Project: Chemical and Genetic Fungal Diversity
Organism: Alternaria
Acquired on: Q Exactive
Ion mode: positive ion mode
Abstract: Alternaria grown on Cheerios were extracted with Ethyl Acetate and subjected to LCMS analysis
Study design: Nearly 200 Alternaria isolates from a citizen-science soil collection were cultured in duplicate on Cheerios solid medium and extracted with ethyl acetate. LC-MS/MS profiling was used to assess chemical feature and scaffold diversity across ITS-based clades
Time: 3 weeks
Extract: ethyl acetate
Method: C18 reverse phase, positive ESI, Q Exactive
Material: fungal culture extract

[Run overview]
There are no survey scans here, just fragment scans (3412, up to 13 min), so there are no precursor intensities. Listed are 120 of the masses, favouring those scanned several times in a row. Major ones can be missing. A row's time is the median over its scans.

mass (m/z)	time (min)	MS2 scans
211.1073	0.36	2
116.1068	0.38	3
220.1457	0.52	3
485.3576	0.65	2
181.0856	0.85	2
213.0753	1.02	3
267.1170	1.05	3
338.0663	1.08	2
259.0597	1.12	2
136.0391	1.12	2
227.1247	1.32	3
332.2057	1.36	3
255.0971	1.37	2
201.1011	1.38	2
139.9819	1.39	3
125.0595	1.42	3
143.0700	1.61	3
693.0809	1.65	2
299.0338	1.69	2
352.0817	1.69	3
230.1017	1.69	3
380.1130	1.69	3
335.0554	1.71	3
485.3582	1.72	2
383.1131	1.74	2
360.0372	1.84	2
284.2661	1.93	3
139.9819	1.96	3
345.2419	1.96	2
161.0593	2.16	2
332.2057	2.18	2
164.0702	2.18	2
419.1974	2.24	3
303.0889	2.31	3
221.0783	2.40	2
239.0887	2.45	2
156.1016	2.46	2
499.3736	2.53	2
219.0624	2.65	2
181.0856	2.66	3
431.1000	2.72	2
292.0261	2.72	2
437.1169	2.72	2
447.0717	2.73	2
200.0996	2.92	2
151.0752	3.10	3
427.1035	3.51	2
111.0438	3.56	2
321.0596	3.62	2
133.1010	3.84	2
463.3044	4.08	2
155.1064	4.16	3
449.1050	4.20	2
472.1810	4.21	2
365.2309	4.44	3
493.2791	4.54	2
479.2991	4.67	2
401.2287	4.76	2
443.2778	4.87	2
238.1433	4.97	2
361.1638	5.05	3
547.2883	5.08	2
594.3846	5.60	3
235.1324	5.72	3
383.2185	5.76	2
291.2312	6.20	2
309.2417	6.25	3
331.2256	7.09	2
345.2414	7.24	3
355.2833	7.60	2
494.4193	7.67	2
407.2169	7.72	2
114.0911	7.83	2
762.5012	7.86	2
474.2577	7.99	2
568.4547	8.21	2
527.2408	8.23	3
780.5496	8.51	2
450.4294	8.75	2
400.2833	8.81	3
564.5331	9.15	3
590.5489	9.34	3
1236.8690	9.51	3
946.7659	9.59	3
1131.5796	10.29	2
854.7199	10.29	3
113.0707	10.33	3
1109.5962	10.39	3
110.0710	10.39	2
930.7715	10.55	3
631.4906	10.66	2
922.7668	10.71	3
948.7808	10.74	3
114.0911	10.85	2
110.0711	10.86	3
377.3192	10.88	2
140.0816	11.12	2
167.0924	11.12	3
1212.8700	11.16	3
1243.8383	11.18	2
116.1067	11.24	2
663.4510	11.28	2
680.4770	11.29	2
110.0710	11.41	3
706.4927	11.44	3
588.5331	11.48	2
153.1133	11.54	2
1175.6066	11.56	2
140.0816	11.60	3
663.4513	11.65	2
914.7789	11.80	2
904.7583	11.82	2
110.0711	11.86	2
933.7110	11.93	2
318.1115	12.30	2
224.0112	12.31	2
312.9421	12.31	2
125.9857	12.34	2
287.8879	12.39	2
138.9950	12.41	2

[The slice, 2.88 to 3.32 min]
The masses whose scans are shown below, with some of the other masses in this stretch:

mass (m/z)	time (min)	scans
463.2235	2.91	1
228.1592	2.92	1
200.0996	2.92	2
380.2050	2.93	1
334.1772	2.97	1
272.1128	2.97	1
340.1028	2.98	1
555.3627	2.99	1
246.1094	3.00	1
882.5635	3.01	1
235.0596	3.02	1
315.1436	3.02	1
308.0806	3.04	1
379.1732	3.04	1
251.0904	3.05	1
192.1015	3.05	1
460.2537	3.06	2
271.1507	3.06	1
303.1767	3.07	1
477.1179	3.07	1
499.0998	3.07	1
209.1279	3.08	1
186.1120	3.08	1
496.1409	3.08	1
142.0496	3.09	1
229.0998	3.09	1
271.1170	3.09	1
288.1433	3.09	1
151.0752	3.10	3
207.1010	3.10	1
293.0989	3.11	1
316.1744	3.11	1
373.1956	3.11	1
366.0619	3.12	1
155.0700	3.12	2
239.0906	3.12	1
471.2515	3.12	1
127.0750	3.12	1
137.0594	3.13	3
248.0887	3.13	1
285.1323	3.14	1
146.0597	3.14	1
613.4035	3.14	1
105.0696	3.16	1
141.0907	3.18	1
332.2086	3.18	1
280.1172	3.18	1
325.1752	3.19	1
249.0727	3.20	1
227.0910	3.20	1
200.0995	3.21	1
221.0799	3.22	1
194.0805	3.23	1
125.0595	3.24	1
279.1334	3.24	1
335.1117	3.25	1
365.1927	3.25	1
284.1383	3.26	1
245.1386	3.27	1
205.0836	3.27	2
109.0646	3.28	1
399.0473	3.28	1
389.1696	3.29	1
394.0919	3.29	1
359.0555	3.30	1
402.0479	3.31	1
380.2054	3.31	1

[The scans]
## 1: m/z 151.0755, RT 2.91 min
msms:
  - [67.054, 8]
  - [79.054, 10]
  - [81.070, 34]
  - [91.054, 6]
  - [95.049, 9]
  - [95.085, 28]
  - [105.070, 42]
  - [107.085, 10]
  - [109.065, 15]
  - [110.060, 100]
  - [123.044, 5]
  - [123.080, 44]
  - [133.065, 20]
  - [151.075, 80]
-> Composition C9H11O2+; not identified further. Confidence 1.00.
Assigned peaks:
151.075 C9H11O2+ precursor
133.065 C9H9O+ loss of H2O
123.080 C8H11O+ loss of CO
123.044 C7H7O2+ loss of C2H4
109.065 C7H9O+ loss of C2H2O
107.085 C8H11+ loss of CO2
105.070 C8H9+ loss of CH2O2
95.085 C7H11+ loss of C2O2
95.049 C6H7O+ loss of C3H4O
91.054 C7H7+ loss of C2H4O2
81.070 C6H9+ loss of C3H2O2
79.054 C6H7+ loss of C3H4O2
67.054 C5H7+ loss of C4H4O2

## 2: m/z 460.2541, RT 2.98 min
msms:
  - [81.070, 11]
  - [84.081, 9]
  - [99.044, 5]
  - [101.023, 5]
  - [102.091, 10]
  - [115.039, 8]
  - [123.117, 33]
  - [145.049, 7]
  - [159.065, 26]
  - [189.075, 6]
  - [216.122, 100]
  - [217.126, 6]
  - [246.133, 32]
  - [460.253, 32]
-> Ion formula probably C22H38NO9+. Confidence 0.87.
Assigned peaks:
460.253 C22H38NO9+ precursor
246.133 C11H20NO5+
216.122 C10H18NO4+
189.075 C8H13O5+
159.065 C7H11O4+
145.049 C6H9O4+
123.117 C9H15+
115.039 C5H7O3+
102.091 C5H12NO+
101.023 C4H5O3+
99.044 C5H7O2+
84.081 C5H10N+
81.070 C6H9+

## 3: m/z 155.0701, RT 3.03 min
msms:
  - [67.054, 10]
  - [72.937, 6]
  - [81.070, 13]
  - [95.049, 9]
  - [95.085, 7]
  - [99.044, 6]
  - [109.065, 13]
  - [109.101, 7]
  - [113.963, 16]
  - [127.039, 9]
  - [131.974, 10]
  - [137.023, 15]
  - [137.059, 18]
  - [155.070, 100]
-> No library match. No confident formula. Mass differences fit H2O to 137.059, CH2O2 to 109.065, C2H4O2 to 95.049, C2H2O3 to 81.070. Fragments with one fitting formula: 127.039 C6H7O3+, 109.065 C7H9O+, 99.044 C5H7O2+, 95.085 C7H11+, 95.049 C6H7O+, 81.070 C6H9+, 67.054 C5H7+.

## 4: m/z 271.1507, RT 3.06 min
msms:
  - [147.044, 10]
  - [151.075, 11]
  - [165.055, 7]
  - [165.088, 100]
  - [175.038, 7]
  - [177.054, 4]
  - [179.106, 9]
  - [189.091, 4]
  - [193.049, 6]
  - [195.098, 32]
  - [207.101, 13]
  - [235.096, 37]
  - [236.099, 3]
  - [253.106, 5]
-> Composition C10H19N6O3+; not identified further. Another ion of the same compound would help confirm this. Confidence 0.93.
Assigned peaks:
195.098 C7H11N6O+ loss of C3H8O2
165.088 C6H9N6+ loss of C4H10O3

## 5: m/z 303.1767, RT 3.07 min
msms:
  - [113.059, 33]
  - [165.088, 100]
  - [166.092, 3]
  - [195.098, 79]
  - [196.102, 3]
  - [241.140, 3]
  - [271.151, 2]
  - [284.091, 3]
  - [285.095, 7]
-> Composition C11H23N6O4+; not identified further. Confidence 0.90.
Assigned peaks:
165.088 C6H9N6+
113.059 C6H9O2+ loss of C5H14N6O2

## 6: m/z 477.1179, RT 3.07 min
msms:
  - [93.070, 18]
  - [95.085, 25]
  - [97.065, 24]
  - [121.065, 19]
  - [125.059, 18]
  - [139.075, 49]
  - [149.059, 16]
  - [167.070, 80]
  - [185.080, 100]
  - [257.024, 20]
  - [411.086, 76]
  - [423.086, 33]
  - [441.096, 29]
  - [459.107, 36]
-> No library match. Formula candidates: C26H21O9+, score 0.75; C27H17N4O5+, score 0.23. If C26H21O9+: peaks explained: 459.107 C26H19O8+, 441.096 C26H17O7+, 423.086 C26H15O6+, 411.086 C25H15O6+, 167.070 C9H11O3+, 149.059 C9H9O2+, 139.075 C8H11O2+, 125.059 C7H9O2+, 121.065 C8H9O+, 97.065 C6H9O+, 95.085 C7H11+, 93.070 C7H9+. Mass differences fit H2O to 459.107, 2 H2O to 441.096, 3 H2O to 423.086.

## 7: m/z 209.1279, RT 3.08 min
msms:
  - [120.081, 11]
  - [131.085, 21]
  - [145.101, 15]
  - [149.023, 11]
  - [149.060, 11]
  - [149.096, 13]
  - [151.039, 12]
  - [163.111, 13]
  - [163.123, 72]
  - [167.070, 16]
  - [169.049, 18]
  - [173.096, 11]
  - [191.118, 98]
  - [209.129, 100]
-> Composition C11H17N2O2+; not identified further. Confidence 0.99.
Assigned peaks:
209.129 C11H17N2O2+ precursor
191.118 C11H15N2O+ loss of H2O
163.123 C10H15N2+ loss of CH2O2
149.096 C10H13O+ loss of CH4N2O
149.060 C9H9O2+ loss of C2H8N2
131.085 C10H11+ loss of CH6N2O2
120.081 C8H10N+ loss of C3H7NO2

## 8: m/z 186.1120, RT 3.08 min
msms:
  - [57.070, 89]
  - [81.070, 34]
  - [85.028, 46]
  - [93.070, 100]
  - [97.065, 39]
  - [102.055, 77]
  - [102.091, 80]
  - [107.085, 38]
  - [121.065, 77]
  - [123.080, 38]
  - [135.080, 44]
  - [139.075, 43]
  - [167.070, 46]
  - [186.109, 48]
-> Composition C9H16NO3+; not identified further. A better scan would help confirm this. Confidence 0.92.
Assigned peaks:
139.075 C8H11O2+ loss of CH5NO
123.080 C8H11O+ loss of CH5NO2
121.065 C8H9O+
107.085 C8H11+ loss of CH5NO3
97.065 C6H9O+ loss of C3H7NO2
93.070 C7H9+ loss of C2H7NO3
85.028 C4H5O2+ loss of C5H11NO
81.070 C6H9+ loss of C3H7NO3
57.070 C4H9+ loss of C5H7NO3

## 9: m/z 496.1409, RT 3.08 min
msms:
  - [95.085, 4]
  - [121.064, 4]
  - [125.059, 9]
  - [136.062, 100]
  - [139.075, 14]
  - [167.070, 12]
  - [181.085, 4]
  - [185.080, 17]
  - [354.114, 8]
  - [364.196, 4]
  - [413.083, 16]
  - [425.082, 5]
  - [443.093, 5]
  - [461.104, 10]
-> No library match. No confident formula. Mass differences fit H2O + NH3 to 461.104. Fragments with one fitting formula: 136.062 C5H6N5+, 125.059 C7H9O2+. Commonly read as 136.062 (protonated adenine), though other structures fit.

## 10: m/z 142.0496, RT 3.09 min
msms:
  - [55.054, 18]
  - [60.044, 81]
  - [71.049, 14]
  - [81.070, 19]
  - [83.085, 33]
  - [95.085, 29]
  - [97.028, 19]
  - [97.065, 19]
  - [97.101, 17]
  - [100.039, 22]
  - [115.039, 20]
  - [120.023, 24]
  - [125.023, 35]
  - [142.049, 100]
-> Ion formula probably C6H8NO3+. Confidence 0.81.
Assigned peaks:
142.049 C6H8NO3+ precursor
125.023 C6H5O3+ loss of NH3
115.039 C5H7O3+ loss of HCN
100.039 C4H6NO2+ loss of C2H2O
97.028 C5H5O2+ loss of CH3NO
71.049 C4H7O+ loss of C2HNO2
60.044 C2H6NO+ loss of C4H2O2
55.054 C4H7+ loss of C2HNO3

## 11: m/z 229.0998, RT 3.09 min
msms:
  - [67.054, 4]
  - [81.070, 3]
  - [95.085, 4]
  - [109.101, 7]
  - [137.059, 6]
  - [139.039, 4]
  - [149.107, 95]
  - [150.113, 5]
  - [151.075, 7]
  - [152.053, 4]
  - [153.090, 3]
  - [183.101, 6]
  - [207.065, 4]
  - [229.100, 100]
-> Ion formula probably C10H17N2O2S+. Confidence 0.68.
Assigned peaks:
229.100 C10H17N2O2S+ precursor
151.075 C9H11O2+ loss of CH6N2S
149.107 C9H13N2+ loss of CH4O2S
137.059 C8H9O2+ loss of C2H8N2S
109.101 C8H13+ loss of C2H4N2O2S
67.054 C5H7+ loss of C5H10N2O2S

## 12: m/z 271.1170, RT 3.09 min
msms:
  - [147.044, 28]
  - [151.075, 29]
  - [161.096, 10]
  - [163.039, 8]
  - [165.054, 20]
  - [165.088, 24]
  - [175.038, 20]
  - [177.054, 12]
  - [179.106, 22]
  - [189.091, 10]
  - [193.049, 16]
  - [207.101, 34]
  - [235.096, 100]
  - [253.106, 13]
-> Ion C13H19O6+, likely [M+H]+ of C13H18O6; structure open. Confidence 0.98.
Assigned peaks:
253.106 C13H17O5+ loss of H2O
235.096 C13H15O4+ loss of 2 H2O
207.101 C12H15O3+ loss of CH2O2 + H2O
193.049 C10H9O4+
189.091 C12H13O2+
179.106 C11H15O2+ loss of C2H4O4
177.054 C10H9O3+
175.038 C10H7O3+
165.054 C9H9O3+ loss of C4H10O3
161.096 C11H13O+ loss of C2H6O5
151.075 C9H11O2+ loss of C4H8O4
147.044 C9H7O2+

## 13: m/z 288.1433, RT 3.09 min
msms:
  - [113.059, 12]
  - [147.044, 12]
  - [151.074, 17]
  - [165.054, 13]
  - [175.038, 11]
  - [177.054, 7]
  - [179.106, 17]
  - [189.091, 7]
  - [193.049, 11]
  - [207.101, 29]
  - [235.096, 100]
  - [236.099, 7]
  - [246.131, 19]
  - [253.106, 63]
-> Elutes with scan 12, and the two masses fit one molecule, C13H18O6, as [M+H]+ there and [M+NH4]+ here. So this ion is probably C13H22NO6+.
Assigned peaks:
253.106 C13H17O5+ loss of H2O + NH3
235.096 C13H15O4+ loss of 2 H2O + NH3
207.101 C12H15O3+
193.049 C10H9O4+
189.091 C12H13O2+
179.106 C11H15O2+ loss of C2H7NO4
177.054 C10H9O3+
175.038 C10H7O3+
151.074 C9H11O2+ loss of C4H11NO4
147.044 C9H7O2+
113.059 C6H9O2+ loss of C7H13NO4

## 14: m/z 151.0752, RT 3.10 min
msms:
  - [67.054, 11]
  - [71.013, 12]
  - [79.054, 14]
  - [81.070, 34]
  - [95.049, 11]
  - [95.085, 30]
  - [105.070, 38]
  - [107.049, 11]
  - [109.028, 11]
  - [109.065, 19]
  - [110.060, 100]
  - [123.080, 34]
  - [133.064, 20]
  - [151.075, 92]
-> Composition C9H11O2+; not identified further. Confidence 0.94.
Assigned peaks:
151.075 C9H11O2+ precursor
133.064 C9H9O+ loss of H2O
123.080 C8H11O+ loss of CO
109.065 C7H9O+ loss of C2H2O
109.028 C6H5O2+ loss of C3H6
107.049 C7H7O+ loss of C2H4O
105.070 C8H9+ loss of CH2O2
95.085 C7H11+ loss of C2O2
95.049 C6H7O+ loss of C3H4O
81.070 C6H9+ loss of C3H2O2
79.054 C6H7+ loss of C3H4O2
71.013 C3H3O2+ loss of C6H8
67.054 C5H7+ loss of C4H4O2

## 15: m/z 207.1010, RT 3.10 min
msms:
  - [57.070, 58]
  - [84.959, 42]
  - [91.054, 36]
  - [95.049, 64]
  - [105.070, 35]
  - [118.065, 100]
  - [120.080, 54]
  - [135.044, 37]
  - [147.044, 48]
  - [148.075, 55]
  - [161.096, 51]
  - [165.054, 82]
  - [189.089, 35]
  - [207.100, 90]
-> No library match. No confident formula. Mass differences fit H2O to 189.089, C3H6 to 165.054, CH2O2 to 161.096. Fragments with one fitting formula: 105.070 C8H9+, 95.049 C6H7O+, 91.054 C7H7+, 57.070 C4H9+. Commonly read as 91.054 (benzyl or tropylium), though other structures fit.

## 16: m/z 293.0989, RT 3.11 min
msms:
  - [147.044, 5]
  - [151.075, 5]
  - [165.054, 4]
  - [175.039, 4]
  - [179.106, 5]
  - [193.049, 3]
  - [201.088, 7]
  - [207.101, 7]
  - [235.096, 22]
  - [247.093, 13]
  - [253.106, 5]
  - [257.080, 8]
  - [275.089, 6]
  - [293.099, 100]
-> Ion formula probably C13H18NaO6+. Confidence 0.63.
Assigned peaks:
293.099 C13H18NaO6+ precursor
275.089 C13H16NaO5+ loss of H2O
253.106 C13H17O5+ loss of HNaO
247.093 C12H16NaO4+ loss of CH2O2
235.096 C13H15O4+
207.101 C12H15O3+ loss of CH3NaO3
201.088 C11H14NaO2+ loss of C2H4O4
193.049 C10H9O4+
179.106 C11H15O2+ loss of C2H3NaO4
175.039 C10H7O3+
165.054 C9H9O3+ loss of C4H9NaO3
151.075 C9H11O2+ loss of C4H7NaO4
147.044 C9H7O2+

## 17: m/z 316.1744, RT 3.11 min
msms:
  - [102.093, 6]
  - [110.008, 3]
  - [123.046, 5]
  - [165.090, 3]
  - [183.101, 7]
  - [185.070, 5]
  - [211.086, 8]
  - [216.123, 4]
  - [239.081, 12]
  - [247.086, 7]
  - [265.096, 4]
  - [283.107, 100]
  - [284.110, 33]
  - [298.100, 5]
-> Composition C15H26NO6+; not identified further. A better scan would help confirm this. Much of the strong signal is not assigned to this ion.

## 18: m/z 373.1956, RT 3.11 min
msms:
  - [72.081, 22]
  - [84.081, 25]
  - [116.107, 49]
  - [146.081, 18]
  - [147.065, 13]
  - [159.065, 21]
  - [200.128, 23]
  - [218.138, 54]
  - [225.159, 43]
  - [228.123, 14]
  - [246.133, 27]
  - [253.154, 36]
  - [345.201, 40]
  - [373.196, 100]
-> Ion C17H29N2O7+, likely [M+H]+ of C17H28N2O7; structure open. Confidence 0.82.
Assigned peaks:
373.196 C17H29N2O7+ precursor
345.201 C16H29N2O6+ loss of CO
253.154 C13H21N2O3+ loss of C4H8O4
246.133 C11H20NO5+ loss of C6H9NO2
228.123 C11H18NO4+ loss of C6H11NO3
225.159 C12H21N2O2+ loss of C5H8O5
218.138 C10H20NO4+ loss of C7H9NO3
200.128 C10H18NO3+ loss of C7H11NO4
159.065 C7H11O4+
147.065 C6H11O4+
146.081 C6H12NO3+
116.107 C6H14NO+
84.081 C5H10N+
72.081 C4H10N+

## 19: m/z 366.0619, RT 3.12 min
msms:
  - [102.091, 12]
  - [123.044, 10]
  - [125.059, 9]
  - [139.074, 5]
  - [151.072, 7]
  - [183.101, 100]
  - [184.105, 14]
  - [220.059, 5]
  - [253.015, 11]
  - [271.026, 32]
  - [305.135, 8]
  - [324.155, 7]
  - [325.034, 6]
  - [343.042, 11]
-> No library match. No confident formula. Fragments with one fitting formula: 125.059 C7H9O2+, 123.044 C7H7O2+, 102.091 C5H12NO+.

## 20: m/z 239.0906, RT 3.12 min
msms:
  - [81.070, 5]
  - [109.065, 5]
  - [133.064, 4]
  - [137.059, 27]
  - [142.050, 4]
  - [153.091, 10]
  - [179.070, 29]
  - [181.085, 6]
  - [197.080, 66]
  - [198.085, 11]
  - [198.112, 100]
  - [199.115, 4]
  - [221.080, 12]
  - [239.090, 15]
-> Ion C12H15O5+, likely [M+H]+ of C12H14O5; structure open. Confidence 0.92.
Assigned peaks:
239.090 C12H15O5+ precursor
221.080 C12H13O4+ loss of H2O
197.080 C10H13O4+ loss of C2H2O
181.085 C10H13O3+ loss of C2H2O2
179.070 C10H11O3+ loss of C2H4O2
153.091 C9H13O2+ loss of C3H2O3
137.059 C8H9O2+ loss of C4H6O3
133.064 C9H9O+ loss of C3H6O4
109.065 C7H9O+ loss of C5H6O4
81.070 C6H9+ loss of C6H6O5

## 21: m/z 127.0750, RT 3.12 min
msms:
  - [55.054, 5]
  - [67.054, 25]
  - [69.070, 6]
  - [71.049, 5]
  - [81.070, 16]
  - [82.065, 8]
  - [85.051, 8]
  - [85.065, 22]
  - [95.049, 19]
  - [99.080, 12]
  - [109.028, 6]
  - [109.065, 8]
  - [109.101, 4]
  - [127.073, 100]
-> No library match. No confident formula. Mass differences fit CH4O to 95.049, C2H2O to 85.065, CH2O2 to 81.070, C2H4O2 to 67.054. Fragments with one fitting formula: 109.065 C7H9O+, 99.080 C6H11O+, 95.049 C6H7O+, 85.065 C5H9O+, 82.065 C5H8N+, 81.070 C6H9+, 71.049 C4H7O+, 69.070 C5H9+, 67.054 C5H7+, 55.054 C4H7+.

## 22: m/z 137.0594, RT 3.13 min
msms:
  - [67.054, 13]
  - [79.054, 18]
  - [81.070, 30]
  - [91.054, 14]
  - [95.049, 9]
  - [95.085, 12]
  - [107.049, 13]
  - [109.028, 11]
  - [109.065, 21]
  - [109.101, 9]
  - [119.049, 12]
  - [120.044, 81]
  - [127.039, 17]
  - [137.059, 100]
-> Composition C8H9O2+; not identified further. Confidence 1.00.
Assigned peaks:
137.059 C8H9O2+ precursor
119.049 C8H7O+ loss of H2O
109.065 C7H9O+ loss of CO
109.028 C6H5O2+ loss of C2H4
107.049 C7H7O+ loss of CH2O
95.049 C6H7O+ loss of C2H2O
91.054 C7H7+ loss of CH2O2
81.070 C6H9+ loss of C2O2
79.054 C6H7+ loss of C2H2O2
67.054 C5H7+ loss of C3H2O2

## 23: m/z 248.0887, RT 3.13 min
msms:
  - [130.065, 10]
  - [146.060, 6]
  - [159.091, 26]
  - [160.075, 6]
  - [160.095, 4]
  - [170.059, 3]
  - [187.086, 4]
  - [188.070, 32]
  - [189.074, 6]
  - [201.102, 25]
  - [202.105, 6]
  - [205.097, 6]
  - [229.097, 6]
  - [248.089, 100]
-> Ion formula probably C11H15NNaO4+. A better scan would help confirm this.

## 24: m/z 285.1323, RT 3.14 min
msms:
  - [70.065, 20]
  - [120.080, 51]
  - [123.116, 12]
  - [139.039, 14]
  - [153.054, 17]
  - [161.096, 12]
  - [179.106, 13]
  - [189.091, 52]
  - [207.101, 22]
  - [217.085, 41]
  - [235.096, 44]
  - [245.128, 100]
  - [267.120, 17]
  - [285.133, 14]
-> Probably not a sample metabolite as such: calcium adduct ion, CaC8H25N2O6+. Confidence 0.55.

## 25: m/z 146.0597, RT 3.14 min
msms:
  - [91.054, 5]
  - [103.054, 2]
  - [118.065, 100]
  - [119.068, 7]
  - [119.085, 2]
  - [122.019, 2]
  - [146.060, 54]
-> Composition C9H8NO+; not identified further. Confidence 1.00.
Assigned peaks:
146.060 C9H8NO+ precursor
118.065 C8H8N+ loss of CO
91.054 C7H7+ loss of C2HNO

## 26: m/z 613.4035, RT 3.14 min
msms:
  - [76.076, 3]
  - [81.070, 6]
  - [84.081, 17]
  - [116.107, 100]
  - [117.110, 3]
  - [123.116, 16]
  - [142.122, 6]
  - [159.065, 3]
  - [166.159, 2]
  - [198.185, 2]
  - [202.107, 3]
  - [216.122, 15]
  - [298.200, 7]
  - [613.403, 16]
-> Ion formula probably C32H57N2O9+. Confidence 0.78.
Assigned peaks:
613.403 C32H57N2O9+ precursor
298.200 C16H28NO4+
216.122 C10H18NO4+
142.122 C8H16NO+
123.116 C9H15+
116.107 C6H14NO+
84.081 C5H10N+
81.070 C6H9+

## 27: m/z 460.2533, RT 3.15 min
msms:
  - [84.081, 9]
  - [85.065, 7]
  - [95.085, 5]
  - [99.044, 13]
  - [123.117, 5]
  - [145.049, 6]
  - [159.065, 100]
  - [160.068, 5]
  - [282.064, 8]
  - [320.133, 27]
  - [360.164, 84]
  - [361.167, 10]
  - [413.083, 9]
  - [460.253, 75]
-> Ion C22H38NO9+, likely [M+H]+ of C22H37NO9; structure open. Confidence 0.78.
Candidates for C22H37NO9 [M+H]+, with the chance of each:
COC(=O)CCC(=O)OCCOC(=O)CCC(=O)OCCN1C(C)(C)CC(O)CC1(C)C (in silico), p=0.18
none of these, p=0.82
Assigned peaks:
460.253 C22H38NO9+ precursor
360.164 C16H26NO8+ loss of C6H12O
320.133 C13H22NO8+ loss of C9H16O
159.065 C7H11O4+
145.049 C6H9O4+
123.117 C9H15+
99.044 C5H7O2+
95.085 C7H11+
85.065 C5H9O+
84.081 C5H10N+

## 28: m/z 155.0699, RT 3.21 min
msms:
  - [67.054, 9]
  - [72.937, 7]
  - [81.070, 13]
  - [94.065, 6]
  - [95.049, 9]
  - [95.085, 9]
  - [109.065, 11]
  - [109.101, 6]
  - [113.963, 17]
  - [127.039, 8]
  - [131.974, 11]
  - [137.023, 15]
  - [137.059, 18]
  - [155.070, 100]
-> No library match. No confident formula. Mass differences fit H2O to 137.059, CH2O2 to 109.065, C2H4O2 to 95.049, C2H2O3 to 81.070. Fragments with one fitting formula: 127.039 C6H7O3+, 109.065 C7H9O+, 95.085 C7H11+, 95.049 C6H7O+, 94.065 C6H8N+, 81.070 C6H9+, 67.054 C5H7+.

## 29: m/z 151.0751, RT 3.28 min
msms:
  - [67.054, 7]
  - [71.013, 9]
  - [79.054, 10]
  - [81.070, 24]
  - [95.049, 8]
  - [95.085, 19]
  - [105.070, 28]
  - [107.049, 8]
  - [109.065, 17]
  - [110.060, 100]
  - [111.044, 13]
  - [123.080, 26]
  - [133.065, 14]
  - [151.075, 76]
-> Composition C9H11O2+; not identified further. Confidence 0.94.
Assigned peaks:
151.075 C9H11O2+ precursor
133.065 C9H9O+ loss of H2O
123.080 C8H11O+ loss of CO
111.044 C6H7O2+ loss of C3H4
109.065 C7H9O+ loss of C2H2O
107.049 C7H7O+ loss of C2H4O
105.070 C8H9+ loss of CH2O2
95.085 C7H11+ loss of C2O2
95.049 C6H7O+ loss of C3H4O
81.070 C6H9+ loss of C3H2O2
79.054 C6H7+ loss of C3H4O2
71.013 C3H3O2+ loss of C6H8
67.054 C5H7+ loss of C4H4O2

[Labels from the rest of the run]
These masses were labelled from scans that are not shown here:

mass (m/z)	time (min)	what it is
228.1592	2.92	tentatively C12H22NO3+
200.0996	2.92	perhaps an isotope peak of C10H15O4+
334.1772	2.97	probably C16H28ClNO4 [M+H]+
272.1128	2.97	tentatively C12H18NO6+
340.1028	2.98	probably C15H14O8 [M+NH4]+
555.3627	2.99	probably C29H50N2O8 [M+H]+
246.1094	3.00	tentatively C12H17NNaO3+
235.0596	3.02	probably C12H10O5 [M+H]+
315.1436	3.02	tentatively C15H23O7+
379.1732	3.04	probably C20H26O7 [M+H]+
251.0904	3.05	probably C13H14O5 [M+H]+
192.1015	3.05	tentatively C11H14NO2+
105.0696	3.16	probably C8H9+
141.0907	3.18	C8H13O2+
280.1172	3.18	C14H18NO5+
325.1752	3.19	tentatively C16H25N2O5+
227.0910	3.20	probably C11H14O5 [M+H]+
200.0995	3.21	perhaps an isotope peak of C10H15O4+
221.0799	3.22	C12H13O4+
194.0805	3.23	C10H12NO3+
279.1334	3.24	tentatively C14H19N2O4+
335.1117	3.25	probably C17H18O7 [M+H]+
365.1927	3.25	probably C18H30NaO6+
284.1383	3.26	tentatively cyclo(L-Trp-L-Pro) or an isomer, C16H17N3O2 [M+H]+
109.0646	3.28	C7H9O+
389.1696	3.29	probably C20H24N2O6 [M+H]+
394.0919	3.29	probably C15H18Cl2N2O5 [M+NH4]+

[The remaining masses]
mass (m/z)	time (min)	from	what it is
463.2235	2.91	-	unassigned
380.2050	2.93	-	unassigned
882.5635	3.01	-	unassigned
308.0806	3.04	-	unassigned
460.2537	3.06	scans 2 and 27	probably C22H37NO9 [M+H]+
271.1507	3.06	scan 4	probably C10H19N6O3+
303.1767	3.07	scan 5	C11H23N6O4+
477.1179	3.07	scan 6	unassigned
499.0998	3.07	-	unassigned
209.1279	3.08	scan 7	C11H17N2O2+
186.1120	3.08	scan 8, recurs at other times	probably C9H16NO3+ (perhaps background, or a peak's tail)
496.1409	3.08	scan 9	unassigned
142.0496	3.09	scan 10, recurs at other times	tentatively C6H8NO3+ (perhaps background, or a peak's tail)
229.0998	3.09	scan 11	tentatively C10H17N2O2S+
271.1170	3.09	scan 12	probably C13H18O6 [M+H]+
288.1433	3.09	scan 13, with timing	probably [M+NH4]+ of the molecule that gives 271.1170 (C13H18O6)
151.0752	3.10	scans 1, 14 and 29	C9H11O2+
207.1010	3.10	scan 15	unassigned
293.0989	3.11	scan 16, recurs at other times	tentatively C13H18NaO6+ (perhaps background, or a peak's tail)
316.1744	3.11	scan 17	probably C15H26NO6+ (the spectrum may be mixed)
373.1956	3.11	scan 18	probably C17H28N2O7 [M+H]+
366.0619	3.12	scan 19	unassigned
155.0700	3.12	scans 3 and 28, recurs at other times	unassigned (perhaps background, or a peak's tail)
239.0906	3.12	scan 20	probably C12H14O5 [M+H]+
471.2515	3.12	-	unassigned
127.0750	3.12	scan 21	unassigned
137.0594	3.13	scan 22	C8H9O2+
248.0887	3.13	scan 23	tentatively C11H15NNaO4+
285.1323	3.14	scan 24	probably a calcium adduct ion
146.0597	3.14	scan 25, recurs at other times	C9H8NO+ (perhaps background, or a peak's tail)
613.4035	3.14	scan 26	tentatively C32H57N2O9+
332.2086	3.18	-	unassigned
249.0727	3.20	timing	probably [M+Na]+ of the molecule that gives 227.0910 (C11H14O5)
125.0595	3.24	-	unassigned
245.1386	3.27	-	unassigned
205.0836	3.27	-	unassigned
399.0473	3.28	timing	probably [M+Na]+ of the molecule that gives 394.0919 (C15H18Cl2N2O5)
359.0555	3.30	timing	probably [M+H-H2O]+ of the molecule that gives 394.0919 (C15H18Cl2N2O5)
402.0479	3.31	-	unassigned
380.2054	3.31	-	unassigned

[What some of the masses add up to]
- At 3.09 min, 2 masses probably come from one molecule, C13H18O6: 271.1170 [M+H]+ and 288.1433 [M+NH4]+.
- At 3.20 min, 2 masses probably come from one molecule, C11H14O5: 227.0910 [M+H]+ and 249.0727 [M+Na]+.
- At 3.29 min, 3 masses probably come from one molecule, C15H18Cl2N2O5: 394.0919 [M+NH4]+, 399.0473 [M+Na]+ and 359.0555 [M+H-H2O]+.